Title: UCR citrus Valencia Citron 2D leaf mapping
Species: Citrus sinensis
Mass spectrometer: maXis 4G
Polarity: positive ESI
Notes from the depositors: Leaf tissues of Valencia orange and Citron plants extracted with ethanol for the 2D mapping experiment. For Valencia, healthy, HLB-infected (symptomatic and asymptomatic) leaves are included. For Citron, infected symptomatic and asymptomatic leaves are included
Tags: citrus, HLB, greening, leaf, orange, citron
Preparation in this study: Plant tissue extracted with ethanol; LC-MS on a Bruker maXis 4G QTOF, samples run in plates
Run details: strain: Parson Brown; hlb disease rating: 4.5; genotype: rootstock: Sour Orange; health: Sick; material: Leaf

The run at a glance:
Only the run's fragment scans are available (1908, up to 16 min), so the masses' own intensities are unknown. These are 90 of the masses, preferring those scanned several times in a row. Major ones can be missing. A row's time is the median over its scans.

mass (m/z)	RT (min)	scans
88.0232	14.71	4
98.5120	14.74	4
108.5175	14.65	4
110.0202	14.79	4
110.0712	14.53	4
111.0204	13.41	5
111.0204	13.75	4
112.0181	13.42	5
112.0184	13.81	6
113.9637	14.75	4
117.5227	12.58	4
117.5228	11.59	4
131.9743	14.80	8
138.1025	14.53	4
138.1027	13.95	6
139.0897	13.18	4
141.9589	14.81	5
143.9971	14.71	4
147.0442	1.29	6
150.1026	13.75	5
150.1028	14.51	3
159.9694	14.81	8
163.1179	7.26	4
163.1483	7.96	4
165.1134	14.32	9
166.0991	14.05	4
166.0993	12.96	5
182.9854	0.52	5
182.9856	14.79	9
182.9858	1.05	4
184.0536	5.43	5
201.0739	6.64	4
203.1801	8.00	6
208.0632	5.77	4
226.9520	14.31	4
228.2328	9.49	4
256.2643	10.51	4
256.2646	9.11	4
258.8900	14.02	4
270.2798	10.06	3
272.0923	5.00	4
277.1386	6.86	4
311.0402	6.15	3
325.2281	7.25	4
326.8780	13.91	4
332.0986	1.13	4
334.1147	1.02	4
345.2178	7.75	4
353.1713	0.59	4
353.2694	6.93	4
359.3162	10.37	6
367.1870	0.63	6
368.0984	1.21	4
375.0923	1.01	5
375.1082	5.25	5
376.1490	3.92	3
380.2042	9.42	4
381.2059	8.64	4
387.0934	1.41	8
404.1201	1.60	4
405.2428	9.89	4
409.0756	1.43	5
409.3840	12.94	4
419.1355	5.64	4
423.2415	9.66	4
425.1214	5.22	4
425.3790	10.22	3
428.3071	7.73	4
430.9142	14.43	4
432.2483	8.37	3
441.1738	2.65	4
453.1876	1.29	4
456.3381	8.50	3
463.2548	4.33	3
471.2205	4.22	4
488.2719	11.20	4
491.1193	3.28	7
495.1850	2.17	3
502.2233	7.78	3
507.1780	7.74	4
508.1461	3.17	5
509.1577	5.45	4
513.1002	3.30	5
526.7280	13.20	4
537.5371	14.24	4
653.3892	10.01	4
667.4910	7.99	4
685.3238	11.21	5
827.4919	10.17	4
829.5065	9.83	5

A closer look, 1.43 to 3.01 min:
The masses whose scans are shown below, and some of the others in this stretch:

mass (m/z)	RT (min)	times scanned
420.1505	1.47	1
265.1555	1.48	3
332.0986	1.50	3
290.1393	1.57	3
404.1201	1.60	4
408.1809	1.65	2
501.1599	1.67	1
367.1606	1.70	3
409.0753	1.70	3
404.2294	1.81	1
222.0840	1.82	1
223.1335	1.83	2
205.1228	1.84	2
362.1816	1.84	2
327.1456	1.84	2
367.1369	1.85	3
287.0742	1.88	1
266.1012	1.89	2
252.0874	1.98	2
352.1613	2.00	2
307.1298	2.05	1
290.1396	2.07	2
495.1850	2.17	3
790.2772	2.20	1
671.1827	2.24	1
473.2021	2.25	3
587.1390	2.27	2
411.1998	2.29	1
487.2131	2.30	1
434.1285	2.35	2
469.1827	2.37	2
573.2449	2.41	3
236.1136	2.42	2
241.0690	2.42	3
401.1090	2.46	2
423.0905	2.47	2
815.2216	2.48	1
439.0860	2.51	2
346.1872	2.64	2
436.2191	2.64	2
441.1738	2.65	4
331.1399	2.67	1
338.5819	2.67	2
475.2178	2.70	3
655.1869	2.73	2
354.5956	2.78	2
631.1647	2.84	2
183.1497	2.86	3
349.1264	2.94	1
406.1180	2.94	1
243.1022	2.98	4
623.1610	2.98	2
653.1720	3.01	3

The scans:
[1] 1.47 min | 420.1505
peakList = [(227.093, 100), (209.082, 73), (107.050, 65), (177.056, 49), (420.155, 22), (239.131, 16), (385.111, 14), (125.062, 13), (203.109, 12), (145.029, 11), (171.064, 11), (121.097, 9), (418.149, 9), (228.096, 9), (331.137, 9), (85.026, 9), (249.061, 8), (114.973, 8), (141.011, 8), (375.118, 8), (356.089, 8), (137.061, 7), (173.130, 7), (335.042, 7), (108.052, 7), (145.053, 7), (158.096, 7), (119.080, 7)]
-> Likely formula C17H22O11 ([M+NH4]+, ion C17H26NO11+). (p = 0.85).
Chance of each structure for C17H22O11 [M+NH4]+: COC(=O)C1=COC(OC2OC(C(=O)O)C(O)C(O)C2O)C2C(CO)=CCC12, p=0.42; not listed, p=0.58
Annotated peaks: 107.050 = C7H7O+; 137.061 = C8H9O2+; 145.029 = C9H5O2+; 158.096 = C11H12N+; 177.056 = C10H9O3+; 209.082 = C11H13O4+; 227.093 = C11H15O5+ (C6H11NO6 lost); 249.061 = C9H13O8+ (C8H13NO3 lost); 331.137 = C15H23O8+ (C2H3NO3 lost); 385.111 = C17H21O10+ (H2O + NH3 lost)

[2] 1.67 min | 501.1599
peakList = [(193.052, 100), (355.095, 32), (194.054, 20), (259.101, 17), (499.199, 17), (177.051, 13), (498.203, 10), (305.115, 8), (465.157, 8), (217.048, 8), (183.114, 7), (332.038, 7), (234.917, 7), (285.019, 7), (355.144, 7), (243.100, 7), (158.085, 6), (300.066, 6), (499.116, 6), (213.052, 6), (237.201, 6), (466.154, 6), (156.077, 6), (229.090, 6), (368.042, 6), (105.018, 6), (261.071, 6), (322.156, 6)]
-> Ion formula C22H29O13+; adduct and structure open. A better scan would help confirm this. Some main peaks are unassigned, so the spectrum may be mixed.

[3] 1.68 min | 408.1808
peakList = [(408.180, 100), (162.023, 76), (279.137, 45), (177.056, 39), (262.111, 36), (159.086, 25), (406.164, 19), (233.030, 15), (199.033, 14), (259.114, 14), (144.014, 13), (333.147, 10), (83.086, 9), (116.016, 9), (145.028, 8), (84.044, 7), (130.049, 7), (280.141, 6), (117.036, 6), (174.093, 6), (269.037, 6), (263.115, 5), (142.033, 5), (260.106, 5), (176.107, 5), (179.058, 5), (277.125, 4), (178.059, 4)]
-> Tentatively CCCC(CCO)SCC(NC(=O)CCC(N)C(=O)O)C(=O)NCC(=O)O or a related isomer (C16H29N3O7S, [M+H]+). (p = 0.51). Class: Carboxylic acids and derivatives.
Chance of each structure for C16H29N3O7S [M+H]+: CCCC(CCO)SCC(NC(=O)CCC(N)C(=O)O)C(=O)NCC(=O)O, p=0.23; not listed, p=0.77
Annotated peaks: 83.086 = C6H11+; 84.044 = C4H6NO+; 116.016 = C4H6NOS+; 130.049 = C5H8NO3+; 142.033 = C6H8NOS+; 145.028 = C9H5O2+; 162.023 = C5H8NO3S+; 176.107 = C11H14NO+; 177.056 = C10H9O3+; 199.033 = C11H7N2S+; 260.106 = C10H18N3O3S+ (C6H12O4 lost); 262.111 = C11H20NO4S+ (C5H10N2O3 lost); 279.137 = C11H23N2O4S+ (C5H7NO3 lost); 333.147 = C14H25N2O5S+ (C2H5NO2 lost); 408.180 = C16H30N3O7S+ (precursor)

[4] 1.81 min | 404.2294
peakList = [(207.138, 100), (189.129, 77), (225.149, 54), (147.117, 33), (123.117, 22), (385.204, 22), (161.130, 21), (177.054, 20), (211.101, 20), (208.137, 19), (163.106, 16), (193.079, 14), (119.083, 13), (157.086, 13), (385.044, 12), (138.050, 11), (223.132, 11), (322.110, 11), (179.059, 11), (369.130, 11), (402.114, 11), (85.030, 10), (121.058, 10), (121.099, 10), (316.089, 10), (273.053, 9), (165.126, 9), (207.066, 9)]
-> Best ion formula, uncertain: C19H34NO8+. (p = 0.86).
Annotated peaks: 123.117 = C9H15+; 147.117 = C11H15+; 157.086 = C8H13O3+; 177.054 = C10H9O3+; 189.129 = C13H17O+; 207.066 = C11H11O4+; 207.138 = C13H19O2+ (C6H15NO6 lost); 223.132 = C13H19O3+ (C6H15NO5 lost); 225.149 = C13H21O3+ (C6H13NO5 lost)

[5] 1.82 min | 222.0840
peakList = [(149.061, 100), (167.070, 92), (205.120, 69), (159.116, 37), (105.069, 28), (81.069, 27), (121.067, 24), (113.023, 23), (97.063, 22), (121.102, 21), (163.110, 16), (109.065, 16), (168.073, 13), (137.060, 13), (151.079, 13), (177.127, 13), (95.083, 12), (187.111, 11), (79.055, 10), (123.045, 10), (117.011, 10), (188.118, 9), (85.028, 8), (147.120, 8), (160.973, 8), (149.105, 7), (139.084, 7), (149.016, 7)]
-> Not annotated.

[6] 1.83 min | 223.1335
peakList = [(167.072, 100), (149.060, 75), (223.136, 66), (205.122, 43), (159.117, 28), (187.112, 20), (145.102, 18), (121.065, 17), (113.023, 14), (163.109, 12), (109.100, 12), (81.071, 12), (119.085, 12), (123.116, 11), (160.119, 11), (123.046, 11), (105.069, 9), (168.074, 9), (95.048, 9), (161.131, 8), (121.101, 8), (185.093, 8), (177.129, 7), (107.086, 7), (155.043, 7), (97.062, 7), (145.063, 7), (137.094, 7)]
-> Neutral losses: H2O to 205.122, 2 H2O to 187.112, C4H8 to 167.072, CH2O2 + H2O to 159.117. Low-mass fragments fit 145.102 C11H13+, 107.086 C8H11+, 81.071 C6H9+.

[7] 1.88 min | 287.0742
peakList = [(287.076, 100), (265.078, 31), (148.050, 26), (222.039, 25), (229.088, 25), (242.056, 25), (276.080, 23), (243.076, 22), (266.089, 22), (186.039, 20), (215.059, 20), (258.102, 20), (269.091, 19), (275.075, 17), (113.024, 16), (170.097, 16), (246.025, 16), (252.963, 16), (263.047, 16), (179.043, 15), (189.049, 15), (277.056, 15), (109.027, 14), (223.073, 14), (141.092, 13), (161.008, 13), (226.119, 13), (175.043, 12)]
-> Low-mass fragments fit 113.024 C5H5O3+.

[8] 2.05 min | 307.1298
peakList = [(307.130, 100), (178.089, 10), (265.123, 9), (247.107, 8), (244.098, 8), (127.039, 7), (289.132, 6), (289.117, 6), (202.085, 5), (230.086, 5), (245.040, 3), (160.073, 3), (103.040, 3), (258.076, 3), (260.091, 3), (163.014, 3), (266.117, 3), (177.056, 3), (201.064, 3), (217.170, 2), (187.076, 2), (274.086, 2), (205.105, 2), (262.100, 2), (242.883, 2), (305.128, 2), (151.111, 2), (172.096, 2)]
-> Neutral losses: C5H7NO3 to 178.089.

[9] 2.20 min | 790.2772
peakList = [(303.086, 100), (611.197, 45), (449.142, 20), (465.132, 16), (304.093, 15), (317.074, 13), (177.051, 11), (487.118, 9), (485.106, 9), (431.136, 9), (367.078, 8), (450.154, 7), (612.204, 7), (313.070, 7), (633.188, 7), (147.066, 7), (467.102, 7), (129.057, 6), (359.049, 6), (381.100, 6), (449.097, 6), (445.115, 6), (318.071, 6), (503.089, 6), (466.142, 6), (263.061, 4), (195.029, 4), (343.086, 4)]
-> Tentatively alpha-Glucosyl Hesperidin, COc1ccc(C2CC(=O)c3c(O)cc(OC4OC(COC5OC(C)C(O)C(O)C5O)C(OC5OC(CO)C(O)C(O)C5O)C(O)C4O)cc3O2)cc1O or a related isomer (C34H44O20, [M+NH4]+). (p = 0.50). Class: Flavonoids.
Annotated peaks: 147.066 = C6H11O4+; 195.029 = C9H7O5+; 263.061 = C6H15O11+; 303.086 = C16H15O6+; 313.070 = C17H13O6+; 317.074 = C9H17O12+; 343.086 = C11H19O12+; 449.142 = C22H25O10+; 466.142 = C14H28NO16+; 467.102 = C17H23O15+; 503.089 = C16H23O18+; 611.197 = C28H35O15+ (C6H13NO5 lost); 633.188 = C23H37O20+ (C11H11N lost)

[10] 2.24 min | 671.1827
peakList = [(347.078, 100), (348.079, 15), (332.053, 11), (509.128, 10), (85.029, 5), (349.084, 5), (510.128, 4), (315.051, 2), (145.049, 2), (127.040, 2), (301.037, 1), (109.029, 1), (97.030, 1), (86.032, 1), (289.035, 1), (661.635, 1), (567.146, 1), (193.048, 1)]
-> Likely formula C29H34O18 ([M+H]+, ion C29H35O18+). (p = 0.98). Class: Flavonoids.
Chance of each structure for C29H34O18 [M+H]+: COc1cc(-c2oc3cc(O)c(OC)c(O)c3c(=O)c2OC2OC(COC3OC(CO)C(O)C(O)C3O)C(O)C(O)C2O)ccc1O, p=0.08; Limocitrin 3-O-sophoroside, COc1cc(-c2oc3c(OC)c(O)cc(O)c3c(=O)c2OC2OC(CO)C(O)C(O)C2OC2OC(CO)C(O)C(O)C2O)ccc1O, p=0.03; COc1cc(-c2oc3c(OC)c(O)cc(O)c3c(=O)c2OC2OC(COC3OC(CO)C(O)C(O)C3O)C(O)C(O)C2O)ccc1O (in silico), p=0.03; not listed, p=0.86
Annotated peaks: 85.029 = C4H5O2+; 347.078 = C17H15O8+; 509.128 = C23H25O13+ (C6H10O5 lost)

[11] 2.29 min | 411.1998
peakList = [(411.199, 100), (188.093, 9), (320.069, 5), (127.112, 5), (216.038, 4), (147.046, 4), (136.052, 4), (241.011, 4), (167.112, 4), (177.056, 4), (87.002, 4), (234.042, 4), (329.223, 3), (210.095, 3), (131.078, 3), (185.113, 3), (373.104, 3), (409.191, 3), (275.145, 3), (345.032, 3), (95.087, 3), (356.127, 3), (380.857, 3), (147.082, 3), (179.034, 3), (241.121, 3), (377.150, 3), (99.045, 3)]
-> Best ion formula, uncertain: C19H32NaO8+. Another ion of the same compound would help confirm this.

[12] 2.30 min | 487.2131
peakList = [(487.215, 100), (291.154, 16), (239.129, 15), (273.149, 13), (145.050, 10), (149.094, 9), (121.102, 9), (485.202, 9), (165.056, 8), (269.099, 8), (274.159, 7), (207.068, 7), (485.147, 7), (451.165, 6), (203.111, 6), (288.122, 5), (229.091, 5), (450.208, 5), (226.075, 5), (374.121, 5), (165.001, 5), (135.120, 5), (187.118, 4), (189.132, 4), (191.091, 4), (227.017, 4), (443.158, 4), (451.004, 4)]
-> Low-mass fragments fit 121.102 C9H13+.

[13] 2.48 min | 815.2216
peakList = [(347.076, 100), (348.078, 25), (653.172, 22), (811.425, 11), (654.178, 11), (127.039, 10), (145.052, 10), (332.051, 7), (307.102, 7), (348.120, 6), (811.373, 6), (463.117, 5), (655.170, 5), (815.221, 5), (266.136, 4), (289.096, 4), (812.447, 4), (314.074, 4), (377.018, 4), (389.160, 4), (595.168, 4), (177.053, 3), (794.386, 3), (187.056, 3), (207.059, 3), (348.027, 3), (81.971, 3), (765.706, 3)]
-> Likely formula C35H42O22 ([M+H]+, ion C35H43O22+). (p = 0.88).
Chance of each structure for C35H42O22 [M+H]+: COc1cc(-c2oc3c(OC)c(O)cc(O)c3c(=O)c2OC2OC(COC(=O)CC(C)(O)CC(=O)OC3OC(CO)C(O)C(O)C3O)C(O)C(O)C2O)ccc1O, p=0.16; not listed, p=0.84
Annotated peaks: 127.039 = C6H7O3+; 307.102 = C12H19O9+; 347.076 = C17H15O8+; 653.172 = C29H33O17+ (C6H10O5 lost); 815.221 = C35H43O22+ (precursor)

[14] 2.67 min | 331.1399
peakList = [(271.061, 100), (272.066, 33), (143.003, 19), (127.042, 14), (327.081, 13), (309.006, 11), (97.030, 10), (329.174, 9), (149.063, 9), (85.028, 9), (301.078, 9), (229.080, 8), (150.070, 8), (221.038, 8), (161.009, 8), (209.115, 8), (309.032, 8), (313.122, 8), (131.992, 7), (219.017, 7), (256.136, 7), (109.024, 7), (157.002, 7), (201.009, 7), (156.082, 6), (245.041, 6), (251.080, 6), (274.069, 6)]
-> Low-mass fragments fit 156.082 C11H10N+, 97.030 C5H5O2+.

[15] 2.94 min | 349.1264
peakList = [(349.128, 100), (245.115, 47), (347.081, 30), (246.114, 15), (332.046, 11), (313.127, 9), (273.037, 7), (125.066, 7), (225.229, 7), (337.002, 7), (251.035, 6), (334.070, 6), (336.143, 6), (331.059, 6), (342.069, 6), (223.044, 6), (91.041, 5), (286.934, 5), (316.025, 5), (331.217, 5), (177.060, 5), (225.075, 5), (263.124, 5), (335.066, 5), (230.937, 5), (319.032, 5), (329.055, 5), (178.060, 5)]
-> Neutral losses: C3H2O3 to 263.124.

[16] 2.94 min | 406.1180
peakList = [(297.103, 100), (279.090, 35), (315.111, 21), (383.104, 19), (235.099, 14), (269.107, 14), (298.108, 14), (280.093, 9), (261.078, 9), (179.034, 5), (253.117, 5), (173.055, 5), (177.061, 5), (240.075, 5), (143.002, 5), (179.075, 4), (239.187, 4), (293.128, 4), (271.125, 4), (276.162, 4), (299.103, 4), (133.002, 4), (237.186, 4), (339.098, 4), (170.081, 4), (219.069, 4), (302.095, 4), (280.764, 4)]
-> Unassigned.

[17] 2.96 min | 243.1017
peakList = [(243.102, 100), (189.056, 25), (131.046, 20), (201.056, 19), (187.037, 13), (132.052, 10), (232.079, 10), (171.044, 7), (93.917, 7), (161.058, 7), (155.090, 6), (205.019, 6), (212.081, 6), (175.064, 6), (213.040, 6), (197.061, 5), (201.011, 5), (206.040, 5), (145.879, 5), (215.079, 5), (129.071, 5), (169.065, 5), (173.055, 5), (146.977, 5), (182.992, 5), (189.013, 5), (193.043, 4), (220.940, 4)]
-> Ion formula C15H15O3+; adduct and structure open.

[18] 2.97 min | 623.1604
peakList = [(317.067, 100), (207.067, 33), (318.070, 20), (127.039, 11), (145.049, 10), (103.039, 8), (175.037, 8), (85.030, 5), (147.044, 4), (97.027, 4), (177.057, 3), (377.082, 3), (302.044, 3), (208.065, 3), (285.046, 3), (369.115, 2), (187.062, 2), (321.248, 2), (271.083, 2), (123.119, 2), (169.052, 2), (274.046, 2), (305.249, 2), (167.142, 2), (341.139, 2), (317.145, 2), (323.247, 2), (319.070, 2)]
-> Tentatively COc1cc(-c2oc3cc(O)cc(O)c3c(=O)c2OC2OC(COC(=O)CC(C)(O)CC(=O)O)C(O)C(O)C2O)ccc1O or a related isomer (C28H30O16, [M+H]+). (p = 0.55).
Annotated peaks: 85.030 = C4H5O2+; 103.039 = C4H7O3+; 127.039 = C6H7O3+; 145.049 = C6H9O4+; 207.067 = C11H11O4+; 317.067 = C16H13O7+

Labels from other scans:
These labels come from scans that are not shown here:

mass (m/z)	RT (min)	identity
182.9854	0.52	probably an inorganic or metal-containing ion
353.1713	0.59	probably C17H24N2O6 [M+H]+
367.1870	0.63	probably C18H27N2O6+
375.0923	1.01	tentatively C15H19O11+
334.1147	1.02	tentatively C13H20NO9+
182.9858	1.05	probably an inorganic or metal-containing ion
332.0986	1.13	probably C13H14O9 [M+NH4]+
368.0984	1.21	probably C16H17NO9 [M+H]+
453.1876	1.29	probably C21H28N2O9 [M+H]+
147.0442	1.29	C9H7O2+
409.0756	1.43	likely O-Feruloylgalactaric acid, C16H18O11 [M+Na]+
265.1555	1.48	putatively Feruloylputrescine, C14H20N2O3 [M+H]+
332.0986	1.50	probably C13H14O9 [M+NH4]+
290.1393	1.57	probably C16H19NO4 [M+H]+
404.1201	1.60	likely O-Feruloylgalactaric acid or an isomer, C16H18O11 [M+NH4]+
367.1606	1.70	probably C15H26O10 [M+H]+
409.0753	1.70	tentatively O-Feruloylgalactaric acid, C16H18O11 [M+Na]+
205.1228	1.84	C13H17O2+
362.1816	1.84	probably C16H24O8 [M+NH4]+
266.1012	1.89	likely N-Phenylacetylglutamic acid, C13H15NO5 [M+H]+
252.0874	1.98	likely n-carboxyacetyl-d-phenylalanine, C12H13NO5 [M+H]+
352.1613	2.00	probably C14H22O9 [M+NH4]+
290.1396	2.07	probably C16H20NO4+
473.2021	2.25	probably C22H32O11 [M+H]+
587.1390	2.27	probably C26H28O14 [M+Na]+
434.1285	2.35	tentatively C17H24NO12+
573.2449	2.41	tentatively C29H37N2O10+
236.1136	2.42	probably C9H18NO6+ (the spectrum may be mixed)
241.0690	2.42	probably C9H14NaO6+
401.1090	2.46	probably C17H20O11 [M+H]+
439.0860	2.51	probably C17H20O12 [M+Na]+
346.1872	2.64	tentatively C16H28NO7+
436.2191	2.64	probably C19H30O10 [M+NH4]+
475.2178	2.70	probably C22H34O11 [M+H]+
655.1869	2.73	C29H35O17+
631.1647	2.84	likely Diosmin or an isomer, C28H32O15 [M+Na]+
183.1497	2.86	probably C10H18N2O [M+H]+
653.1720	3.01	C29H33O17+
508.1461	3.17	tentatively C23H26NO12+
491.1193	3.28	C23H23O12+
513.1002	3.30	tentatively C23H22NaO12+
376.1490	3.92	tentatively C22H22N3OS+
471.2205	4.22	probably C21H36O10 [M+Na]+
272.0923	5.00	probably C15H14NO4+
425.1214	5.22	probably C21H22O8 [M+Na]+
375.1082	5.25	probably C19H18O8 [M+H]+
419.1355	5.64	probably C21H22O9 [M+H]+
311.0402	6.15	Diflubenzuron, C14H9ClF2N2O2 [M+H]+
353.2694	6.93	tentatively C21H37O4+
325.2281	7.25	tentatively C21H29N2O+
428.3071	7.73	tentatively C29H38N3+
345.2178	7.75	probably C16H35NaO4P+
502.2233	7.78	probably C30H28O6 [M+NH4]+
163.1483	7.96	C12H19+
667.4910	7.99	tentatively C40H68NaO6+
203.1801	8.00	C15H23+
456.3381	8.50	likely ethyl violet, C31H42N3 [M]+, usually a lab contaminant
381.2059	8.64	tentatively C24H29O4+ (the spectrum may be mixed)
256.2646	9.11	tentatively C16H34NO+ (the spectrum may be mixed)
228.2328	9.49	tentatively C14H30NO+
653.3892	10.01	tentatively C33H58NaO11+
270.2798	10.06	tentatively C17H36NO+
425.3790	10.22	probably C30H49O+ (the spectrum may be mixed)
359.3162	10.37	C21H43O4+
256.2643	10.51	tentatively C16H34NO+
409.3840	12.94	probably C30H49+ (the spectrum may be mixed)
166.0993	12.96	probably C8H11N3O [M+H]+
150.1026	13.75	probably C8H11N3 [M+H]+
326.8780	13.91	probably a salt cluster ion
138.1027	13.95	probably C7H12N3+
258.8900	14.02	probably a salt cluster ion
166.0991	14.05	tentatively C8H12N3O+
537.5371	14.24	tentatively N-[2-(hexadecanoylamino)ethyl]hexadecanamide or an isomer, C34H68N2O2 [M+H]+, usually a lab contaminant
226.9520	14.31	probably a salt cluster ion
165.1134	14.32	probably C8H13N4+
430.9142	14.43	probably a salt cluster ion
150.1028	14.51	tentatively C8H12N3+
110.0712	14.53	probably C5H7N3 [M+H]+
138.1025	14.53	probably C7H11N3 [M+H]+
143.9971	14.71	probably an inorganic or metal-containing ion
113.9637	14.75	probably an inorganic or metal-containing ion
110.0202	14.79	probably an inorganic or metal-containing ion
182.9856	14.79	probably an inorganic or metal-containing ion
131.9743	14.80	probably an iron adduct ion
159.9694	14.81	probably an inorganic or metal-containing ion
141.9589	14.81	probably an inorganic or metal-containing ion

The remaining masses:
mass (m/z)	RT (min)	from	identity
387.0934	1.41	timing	probably [M+H]+ of the molecule that gives 409.0756 (likely O-Feruloylgalactaric acid)
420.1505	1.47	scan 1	probably C17H22O11 [M+NH4]+
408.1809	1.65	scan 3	tentatively CCCC(CCO)SCC(NC(=O)CCC(N)C(=O)O)C(=O)NCC(=O)O or an isomer, C16H29N3O7S [M+H]+
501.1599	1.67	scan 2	probably C22H29O13+ (the spectrum may be mixed)
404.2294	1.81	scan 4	tentatively C19H34NO8+
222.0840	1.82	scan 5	no label
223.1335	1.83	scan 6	no label
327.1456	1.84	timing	probably [M+H-H2O]+ of the molecule that gives 362.1816 (C16H24O8)
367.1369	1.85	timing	probably [M+Na]+ of the molecule that gives 362.1816 (C16H24O8)
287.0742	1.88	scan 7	no label
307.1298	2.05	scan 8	no label
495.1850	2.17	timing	probably [M+Na]+ of the molecule that gives 473.2021 (C22H32O11)
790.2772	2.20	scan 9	tentatively alpha-Glucosyl Hesperidin or an isomer, C34H44O20 [M+NH4]+
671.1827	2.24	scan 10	probably C29H34O18 [M+H]+
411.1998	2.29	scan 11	tentatively C19H32NaO8+
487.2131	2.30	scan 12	no label
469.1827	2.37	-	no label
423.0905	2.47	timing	probably [M+Na]+ of the molecule that gives 401.1090 (C17H20O11)
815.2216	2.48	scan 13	probably C35H42O22 [M+H]+
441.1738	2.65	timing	probably [M+Na]+ of the molecule that gives 436.2191 (C19H30O10)
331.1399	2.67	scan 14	no label
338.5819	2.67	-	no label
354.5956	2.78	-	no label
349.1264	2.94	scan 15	no label
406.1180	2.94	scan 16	no label
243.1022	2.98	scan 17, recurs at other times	probably C15H15O3+ (perhaps background, or a peak's tail)
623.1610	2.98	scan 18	tentatively COc1cc(-c2oc3cc(O)cc(O)c3c(=O)c2OC2OC(COC(=O)CC(C)(O)CC(=O)O)C(O)C(O)C2O)ccc1O or an isomer, C28H30O16 [M+H]+
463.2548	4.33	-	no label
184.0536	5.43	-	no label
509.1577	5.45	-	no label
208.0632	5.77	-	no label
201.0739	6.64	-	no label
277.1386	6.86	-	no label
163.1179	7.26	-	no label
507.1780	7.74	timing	probably [M+Na]+ of the molecule that gives 502.2233 (C30H28O6)
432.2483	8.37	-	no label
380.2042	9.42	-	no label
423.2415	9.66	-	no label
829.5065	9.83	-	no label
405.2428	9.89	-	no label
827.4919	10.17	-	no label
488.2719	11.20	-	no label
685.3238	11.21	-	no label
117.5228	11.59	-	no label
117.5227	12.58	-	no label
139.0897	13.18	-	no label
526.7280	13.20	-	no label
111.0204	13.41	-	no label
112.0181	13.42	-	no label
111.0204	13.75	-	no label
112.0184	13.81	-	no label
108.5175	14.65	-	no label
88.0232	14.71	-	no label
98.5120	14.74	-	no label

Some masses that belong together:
- At 1.43 min, 2 masses probably come from one molecule, likely O-Feruloylgalactaric acid (C16H18O11): 409.0756 [M+Na]+ and 387.0934 [M+H]+.
- At 1.84 min, 3 masses probably come from one molecule, C16H24O8: 362.1816 [M+NH4]+, 367.1369 [M+Na]+ and 327.1456 [M+H-H2O]+.
- At 2.25 min, 2 masses probably come from one molecule, C22H32O11: 473.2021 [M+H]+ and 495.1850 [M+Na]+.
- At 2.46 min, 2 masses probably come from one molecule, C17H20O11: 401.1090 [M+H]+ and 423.0905 [M+Na]+.
- At 2.64 min, 2 masses probably come from one molecule, C19H30O10: 436.2191 [M+NH4]+ and 441.1738 [M+Na]+.
- At 7.78 min, 2 masses probably come from one molecule, C30H28O6: 502.2233 [M+NH4]+ and 507.1780 [M+Na]+.